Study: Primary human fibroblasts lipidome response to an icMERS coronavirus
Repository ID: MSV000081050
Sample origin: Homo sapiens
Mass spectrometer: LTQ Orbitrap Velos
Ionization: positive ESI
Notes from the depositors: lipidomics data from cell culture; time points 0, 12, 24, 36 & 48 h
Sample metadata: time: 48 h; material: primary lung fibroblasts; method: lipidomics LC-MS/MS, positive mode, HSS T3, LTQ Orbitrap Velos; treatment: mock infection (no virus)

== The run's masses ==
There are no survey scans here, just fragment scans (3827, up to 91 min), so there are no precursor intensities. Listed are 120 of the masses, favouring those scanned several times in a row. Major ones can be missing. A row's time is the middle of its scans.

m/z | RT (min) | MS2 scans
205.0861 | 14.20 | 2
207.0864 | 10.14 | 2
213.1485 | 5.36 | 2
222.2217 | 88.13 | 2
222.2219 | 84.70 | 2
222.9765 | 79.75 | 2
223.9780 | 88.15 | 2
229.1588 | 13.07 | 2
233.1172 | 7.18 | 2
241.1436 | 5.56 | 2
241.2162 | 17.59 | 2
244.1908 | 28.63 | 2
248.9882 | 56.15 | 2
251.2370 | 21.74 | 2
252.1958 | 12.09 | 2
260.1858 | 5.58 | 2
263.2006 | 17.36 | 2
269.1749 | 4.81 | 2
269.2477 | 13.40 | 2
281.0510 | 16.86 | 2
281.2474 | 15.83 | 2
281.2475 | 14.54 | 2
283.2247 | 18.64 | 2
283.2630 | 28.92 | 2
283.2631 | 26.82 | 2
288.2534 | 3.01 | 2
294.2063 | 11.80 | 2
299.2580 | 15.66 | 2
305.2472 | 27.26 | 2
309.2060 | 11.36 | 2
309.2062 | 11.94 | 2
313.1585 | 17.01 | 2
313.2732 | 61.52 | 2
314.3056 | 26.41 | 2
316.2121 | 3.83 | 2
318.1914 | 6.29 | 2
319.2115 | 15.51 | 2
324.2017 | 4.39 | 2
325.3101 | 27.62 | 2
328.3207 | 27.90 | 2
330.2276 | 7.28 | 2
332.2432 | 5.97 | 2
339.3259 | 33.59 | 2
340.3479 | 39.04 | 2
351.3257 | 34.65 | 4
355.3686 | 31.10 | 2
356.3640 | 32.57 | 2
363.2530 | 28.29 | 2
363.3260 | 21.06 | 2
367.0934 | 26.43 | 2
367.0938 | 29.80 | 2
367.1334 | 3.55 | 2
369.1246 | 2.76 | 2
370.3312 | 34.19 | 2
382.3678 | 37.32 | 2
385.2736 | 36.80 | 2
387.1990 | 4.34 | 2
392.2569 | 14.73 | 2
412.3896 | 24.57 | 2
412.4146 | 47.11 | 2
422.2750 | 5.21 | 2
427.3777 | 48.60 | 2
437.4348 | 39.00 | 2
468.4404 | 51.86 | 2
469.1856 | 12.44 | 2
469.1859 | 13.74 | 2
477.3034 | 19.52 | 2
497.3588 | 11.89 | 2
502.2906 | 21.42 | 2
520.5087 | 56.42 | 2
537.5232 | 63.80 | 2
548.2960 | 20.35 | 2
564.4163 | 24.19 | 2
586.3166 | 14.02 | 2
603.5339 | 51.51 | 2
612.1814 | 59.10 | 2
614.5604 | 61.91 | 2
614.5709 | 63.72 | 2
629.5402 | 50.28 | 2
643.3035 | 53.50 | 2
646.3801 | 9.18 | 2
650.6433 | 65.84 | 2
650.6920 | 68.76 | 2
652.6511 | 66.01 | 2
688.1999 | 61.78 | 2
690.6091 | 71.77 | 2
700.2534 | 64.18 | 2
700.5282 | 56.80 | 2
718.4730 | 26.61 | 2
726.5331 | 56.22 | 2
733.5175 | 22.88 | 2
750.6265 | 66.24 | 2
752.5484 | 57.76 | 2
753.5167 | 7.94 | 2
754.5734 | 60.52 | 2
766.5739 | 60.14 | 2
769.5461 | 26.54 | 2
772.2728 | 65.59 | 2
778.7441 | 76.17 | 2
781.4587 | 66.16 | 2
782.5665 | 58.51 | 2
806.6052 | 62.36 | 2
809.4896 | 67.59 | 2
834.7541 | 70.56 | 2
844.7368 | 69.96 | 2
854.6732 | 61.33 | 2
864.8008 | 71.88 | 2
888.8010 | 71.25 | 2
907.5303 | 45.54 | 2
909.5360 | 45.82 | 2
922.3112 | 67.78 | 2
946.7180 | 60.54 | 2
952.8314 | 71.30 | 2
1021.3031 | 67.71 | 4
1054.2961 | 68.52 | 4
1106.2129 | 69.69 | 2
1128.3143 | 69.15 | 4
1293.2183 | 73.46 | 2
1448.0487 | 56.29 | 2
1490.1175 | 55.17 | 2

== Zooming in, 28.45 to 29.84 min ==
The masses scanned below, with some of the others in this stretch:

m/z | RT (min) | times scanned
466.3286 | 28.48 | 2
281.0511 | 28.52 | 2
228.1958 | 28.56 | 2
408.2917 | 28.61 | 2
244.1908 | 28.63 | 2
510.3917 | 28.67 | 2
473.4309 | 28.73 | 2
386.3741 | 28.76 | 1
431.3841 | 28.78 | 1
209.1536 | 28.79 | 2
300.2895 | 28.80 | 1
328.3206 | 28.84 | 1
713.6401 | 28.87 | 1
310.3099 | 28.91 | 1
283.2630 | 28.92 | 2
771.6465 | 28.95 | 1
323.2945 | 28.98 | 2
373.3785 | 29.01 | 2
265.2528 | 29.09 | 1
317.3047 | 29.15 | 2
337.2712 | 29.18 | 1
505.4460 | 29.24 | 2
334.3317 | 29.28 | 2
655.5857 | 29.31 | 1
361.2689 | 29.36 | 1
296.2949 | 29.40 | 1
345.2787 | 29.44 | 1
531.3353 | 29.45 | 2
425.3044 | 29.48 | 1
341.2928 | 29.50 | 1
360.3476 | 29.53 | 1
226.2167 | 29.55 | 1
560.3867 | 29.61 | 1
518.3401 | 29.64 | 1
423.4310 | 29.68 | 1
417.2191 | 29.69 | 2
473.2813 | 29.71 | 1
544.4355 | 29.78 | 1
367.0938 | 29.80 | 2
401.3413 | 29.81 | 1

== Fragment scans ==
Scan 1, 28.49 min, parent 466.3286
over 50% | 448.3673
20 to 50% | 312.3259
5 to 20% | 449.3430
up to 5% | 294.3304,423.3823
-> The ion is C23H49NO6P+. This scan alone may not settle the call. Much of the strong signal is not assigned to this ion.

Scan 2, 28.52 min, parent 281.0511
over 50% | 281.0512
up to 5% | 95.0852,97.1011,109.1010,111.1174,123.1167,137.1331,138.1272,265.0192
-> No confident formula. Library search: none.

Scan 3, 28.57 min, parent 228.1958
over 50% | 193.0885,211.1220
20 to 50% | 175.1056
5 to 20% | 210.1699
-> Ion formula probably C13H26NO2+. This scan alone may not settle the call. Much of the strong signal is not assigned to this ion.

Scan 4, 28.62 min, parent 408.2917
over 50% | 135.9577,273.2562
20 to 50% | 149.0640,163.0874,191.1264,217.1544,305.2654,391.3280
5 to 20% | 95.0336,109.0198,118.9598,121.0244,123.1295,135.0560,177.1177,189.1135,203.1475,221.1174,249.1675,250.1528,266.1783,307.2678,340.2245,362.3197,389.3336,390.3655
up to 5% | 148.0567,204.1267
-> The ion is C24H42NO2S+. This scan alone may not settle the call. Much of the strong signal is not assigned to this ion.

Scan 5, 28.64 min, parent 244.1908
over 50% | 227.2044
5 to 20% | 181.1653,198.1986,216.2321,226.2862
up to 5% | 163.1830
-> Ion formula probably C13H26NO3+. Much of the strong signal is not assigned to this ion.

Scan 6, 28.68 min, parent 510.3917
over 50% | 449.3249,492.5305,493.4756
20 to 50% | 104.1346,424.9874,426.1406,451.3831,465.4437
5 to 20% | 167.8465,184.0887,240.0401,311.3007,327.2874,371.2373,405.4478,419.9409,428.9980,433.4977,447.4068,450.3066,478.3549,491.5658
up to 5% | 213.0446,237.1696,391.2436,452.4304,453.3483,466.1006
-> Ion formula probably C26H57NO6P+.

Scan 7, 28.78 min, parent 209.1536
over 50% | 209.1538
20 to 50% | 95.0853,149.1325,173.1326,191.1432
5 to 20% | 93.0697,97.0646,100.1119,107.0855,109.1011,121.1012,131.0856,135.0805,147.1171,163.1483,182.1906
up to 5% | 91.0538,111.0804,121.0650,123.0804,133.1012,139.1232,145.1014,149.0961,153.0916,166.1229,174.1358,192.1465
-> Ion C13H21O2+, likely [M+H]+ of C13H20O2; structure open.
Fragment ions:
91.0538: C7H7+
93.0697: C7H9+
95.0853: C7H11+
97.0646: C6H9O+
107.0855: C8H11+
109.1011: C8H13+
111.0804: C7H11O+ loss of C6H10O
121.0650: C8H9O+ loss of C5H12O
121.1012: C9H13+ loss of C4H8O2
123.0804: C8H11O+ loss of C5H10O
131.0856: C10H11+
133.1012: C10H13+ loss of C3H8O2
135.0805: C9H11O+ loss of C4H10O
145.1014: C11H13+
147.1171: C11H15+ loss of C2H6O2
149.0961: C10H13O+ loss of C3H8O
149.1325: C11H17+ loss of C2H4O2
153.0916: C9H13O2+ loss of C4H8
163.1483: C12H19+ loss of CH2O2
173.1326: C13H17+ loss of 2 H2O
191.1432: C13H19O+ loss of H2O
209.1538: precursor

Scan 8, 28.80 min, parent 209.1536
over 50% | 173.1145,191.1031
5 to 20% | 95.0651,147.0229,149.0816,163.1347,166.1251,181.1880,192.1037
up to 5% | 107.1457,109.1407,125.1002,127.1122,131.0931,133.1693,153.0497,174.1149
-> The ion is C13H21O2+. This scan alone may not settle the call. Much of the strong signal is not assigned to this ion.

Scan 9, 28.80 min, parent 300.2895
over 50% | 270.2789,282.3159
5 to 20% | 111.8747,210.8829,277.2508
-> The ion is C18H38NO2+.
Fragment ions:
270.2789: C17H36NO+ loss of CH2O

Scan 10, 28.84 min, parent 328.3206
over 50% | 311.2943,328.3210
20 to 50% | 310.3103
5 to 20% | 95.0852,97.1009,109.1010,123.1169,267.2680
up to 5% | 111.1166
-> [M+H]+ of C20H41NO2; probably NAE 18:0, CCCCCCCCCCCCCCCCCC(=O)NCCO or a near isomer. Class: Organonitrogen compounds.
Fragment ions:
95.0852: C7H11+
97.1009: C7H13+
109.1010: C8H13+
123.1169: C9H15+
267.2680: C18H35O+ loss of C2H7NO
310.3103: C20H40NO+ loss of H2O
311.2943: C20H39O2+ loss of NH3
328.3210: precursor

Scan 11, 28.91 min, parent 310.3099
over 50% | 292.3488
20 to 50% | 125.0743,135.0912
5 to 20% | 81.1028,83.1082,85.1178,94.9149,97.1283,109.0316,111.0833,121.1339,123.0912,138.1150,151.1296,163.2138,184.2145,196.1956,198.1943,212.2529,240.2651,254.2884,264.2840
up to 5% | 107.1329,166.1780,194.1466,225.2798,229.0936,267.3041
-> Ion formula probably C20H40NO+. This scan alone may not settle the call.

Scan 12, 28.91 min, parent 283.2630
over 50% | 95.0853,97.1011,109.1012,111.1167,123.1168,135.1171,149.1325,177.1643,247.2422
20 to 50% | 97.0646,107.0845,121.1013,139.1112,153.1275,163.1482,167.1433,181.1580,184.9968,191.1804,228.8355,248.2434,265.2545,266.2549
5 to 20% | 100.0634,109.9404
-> Ion C18H35O2+, likely [M+H]+ of C18H34O2; structure open.
Fragment ions:
95.0853: C7H11+
97.0646: C6H9O+
97.1011: C7H13+
107.0845: C8H11+
109.1012: C8H13+
111.1167: C8H15+
121.1013: C9H13+
123.1168: C9H15+
135.1171: C10H15+
139.1112: C9H15O+
149.1325: C11H17+
153.1275: C10H17O+
167.1433: C11H19O+
181.1580: C12H21O+
247.2422: C18H31+ loss of 2 H2O

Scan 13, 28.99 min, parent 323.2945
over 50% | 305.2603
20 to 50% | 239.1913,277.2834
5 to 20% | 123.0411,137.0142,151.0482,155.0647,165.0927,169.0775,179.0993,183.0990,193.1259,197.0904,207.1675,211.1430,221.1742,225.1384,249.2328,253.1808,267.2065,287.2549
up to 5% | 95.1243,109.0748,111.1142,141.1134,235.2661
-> The ion is C21H39O2+. This scan alone may not settle the call. Much of the strong signal is not assigned to this ion.

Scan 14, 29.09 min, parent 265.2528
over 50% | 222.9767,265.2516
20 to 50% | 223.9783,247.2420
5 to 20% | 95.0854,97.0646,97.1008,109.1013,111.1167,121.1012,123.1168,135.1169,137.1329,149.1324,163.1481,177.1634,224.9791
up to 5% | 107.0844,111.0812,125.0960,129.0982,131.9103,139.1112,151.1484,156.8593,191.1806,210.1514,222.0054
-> The ion is C18H33O+. Class: Fatty Acyls.
Fragment ions:
95.0854: C7H11+
97.0646: C6H9O+
97.1008: C7H13+
109.1013: C8H13+
111.0812: C7H11O+
111.1167: C8H15+
121.1012: C9H13+
123.1168: C9H15+
125.0960: C8H13O+
135.1169: C10H15+
137.1329: C10H17+
139.1112: C9H15O+
149.1324: C11H17+
151.1484: C11H19+
163.1481: C12H19+
177.1634: C13H21+ loss of C5H12O
247.2420: C18H31+ loss of H2O
265.2516: precursor

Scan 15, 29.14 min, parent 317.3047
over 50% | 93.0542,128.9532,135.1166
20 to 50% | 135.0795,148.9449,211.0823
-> Tentatively the lipid MG O-16:0 (C19H40O3, [M+H]+).

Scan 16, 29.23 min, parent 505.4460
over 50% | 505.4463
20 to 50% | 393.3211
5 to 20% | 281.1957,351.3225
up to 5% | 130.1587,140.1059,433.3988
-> Tentative formulas, best first: C29H61O6+ 0.77. The first would be C29H60O6 as [M+H]+. Assuming C29H61O6+: fragments: 393.3211 C21H45O6+, 281.1957 C13H29O6+. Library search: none.

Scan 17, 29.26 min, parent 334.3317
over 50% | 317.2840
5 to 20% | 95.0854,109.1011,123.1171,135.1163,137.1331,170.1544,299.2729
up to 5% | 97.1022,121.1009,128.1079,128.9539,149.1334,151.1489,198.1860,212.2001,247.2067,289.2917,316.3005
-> Ion formula probably C19H44NO3+. Another ion of the same compound would help confirm this.

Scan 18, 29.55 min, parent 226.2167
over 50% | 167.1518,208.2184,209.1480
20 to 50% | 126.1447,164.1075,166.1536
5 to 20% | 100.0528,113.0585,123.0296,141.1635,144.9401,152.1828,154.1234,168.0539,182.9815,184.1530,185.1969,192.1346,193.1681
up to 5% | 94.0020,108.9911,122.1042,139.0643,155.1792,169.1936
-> Fragments with one fitting formula: 154.1234 C9H16NO+, 141.1635 C10H21+. No confident formula. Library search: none.

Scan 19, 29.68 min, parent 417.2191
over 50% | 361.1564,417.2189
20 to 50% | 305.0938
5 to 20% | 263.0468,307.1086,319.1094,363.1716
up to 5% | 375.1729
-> Precursor loses C4H8 to 361.1564. Tentative formulas, best first: C24H34O4P+ 0.40. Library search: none.

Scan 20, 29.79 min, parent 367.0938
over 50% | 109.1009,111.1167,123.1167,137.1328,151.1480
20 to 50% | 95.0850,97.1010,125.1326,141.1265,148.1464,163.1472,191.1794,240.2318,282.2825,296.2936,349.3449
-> Fragments with one fitting formula: 163.1472 C12H19+, 151.1480 C11H19+, 137.1328 C10H17+, 125.1326 C9H17+, 123.1167 C9H15+, 111.1167 C8H15+, 109.1009 C8H13+, 97.1010 C7H13+, 95.0850 C7H11+. Tentative formulas, best first: C17H20O7P+ 0.39. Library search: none.

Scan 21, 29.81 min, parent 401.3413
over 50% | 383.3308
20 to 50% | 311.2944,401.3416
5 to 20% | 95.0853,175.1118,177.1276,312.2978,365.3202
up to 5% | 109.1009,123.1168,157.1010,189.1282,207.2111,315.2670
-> The ion is C27H45O2+. Class: Steroids and steroid derivatives.
Fragment ions:
95.0853: C7H11+
175.1118: C12H15O+
177.1276: C12H17O+
207.2111: C15H27+
311.2944: C20H39O2+ loss of C7H6
365.3202: C27H41+ loss of 2 H2O
383.3308: C27H43O+ loss of H2O
401.3416: precursor

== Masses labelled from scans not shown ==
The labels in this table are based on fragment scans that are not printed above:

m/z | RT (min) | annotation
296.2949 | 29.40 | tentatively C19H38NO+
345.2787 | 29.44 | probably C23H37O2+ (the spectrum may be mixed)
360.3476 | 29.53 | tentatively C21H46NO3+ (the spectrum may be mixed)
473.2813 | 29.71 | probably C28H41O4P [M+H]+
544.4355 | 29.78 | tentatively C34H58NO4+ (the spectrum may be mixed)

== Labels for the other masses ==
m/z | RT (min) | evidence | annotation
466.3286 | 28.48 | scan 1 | probably C23H49NO6P+ (the spectrum may be mixed)
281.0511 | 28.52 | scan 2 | unassigned
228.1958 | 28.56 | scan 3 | tentatively C13H26NO2+ (the spectrum may be mixed)
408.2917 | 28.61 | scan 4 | probably C24H42NO2S+ (the spectrum may be mixed)
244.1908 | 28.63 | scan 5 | tentatively C13H26NO3+ (the spectrum may be mixed)
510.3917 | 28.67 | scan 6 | tentatively C26H57NO6P+
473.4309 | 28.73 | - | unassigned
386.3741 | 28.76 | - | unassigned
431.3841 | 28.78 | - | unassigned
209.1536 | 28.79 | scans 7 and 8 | probably C13H20O2 [M+H]+
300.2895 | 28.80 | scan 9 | C18H38NO2+
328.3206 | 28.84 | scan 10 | likely NAE 18:0 or an isomer, C20H41NO2 [M+H]+
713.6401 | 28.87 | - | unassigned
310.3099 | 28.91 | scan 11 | tentatively C20H40NO+
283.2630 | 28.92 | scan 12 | probably C18H34O2 [M+H]+
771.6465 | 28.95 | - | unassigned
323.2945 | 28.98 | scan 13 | probably C21H39O2+ (the spectrum may be mixed)
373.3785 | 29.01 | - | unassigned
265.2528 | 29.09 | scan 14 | C18H33O+
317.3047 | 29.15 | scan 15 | tentatively MG O-16:0, C19H40O3 [M+H]+
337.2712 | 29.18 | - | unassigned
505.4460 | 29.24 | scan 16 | unassigned
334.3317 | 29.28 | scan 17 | tentatively C19H44NO3+
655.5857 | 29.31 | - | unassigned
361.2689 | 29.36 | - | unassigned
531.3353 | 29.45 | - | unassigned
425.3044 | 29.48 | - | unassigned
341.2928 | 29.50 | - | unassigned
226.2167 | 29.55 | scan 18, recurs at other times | unassigned (perhaps background, or a peak's tail)
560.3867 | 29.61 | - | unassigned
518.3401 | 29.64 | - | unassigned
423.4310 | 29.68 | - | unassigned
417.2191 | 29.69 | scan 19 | unassigned
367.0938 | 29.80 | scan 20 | unassigned
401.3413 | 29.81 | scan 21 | C27H45O2+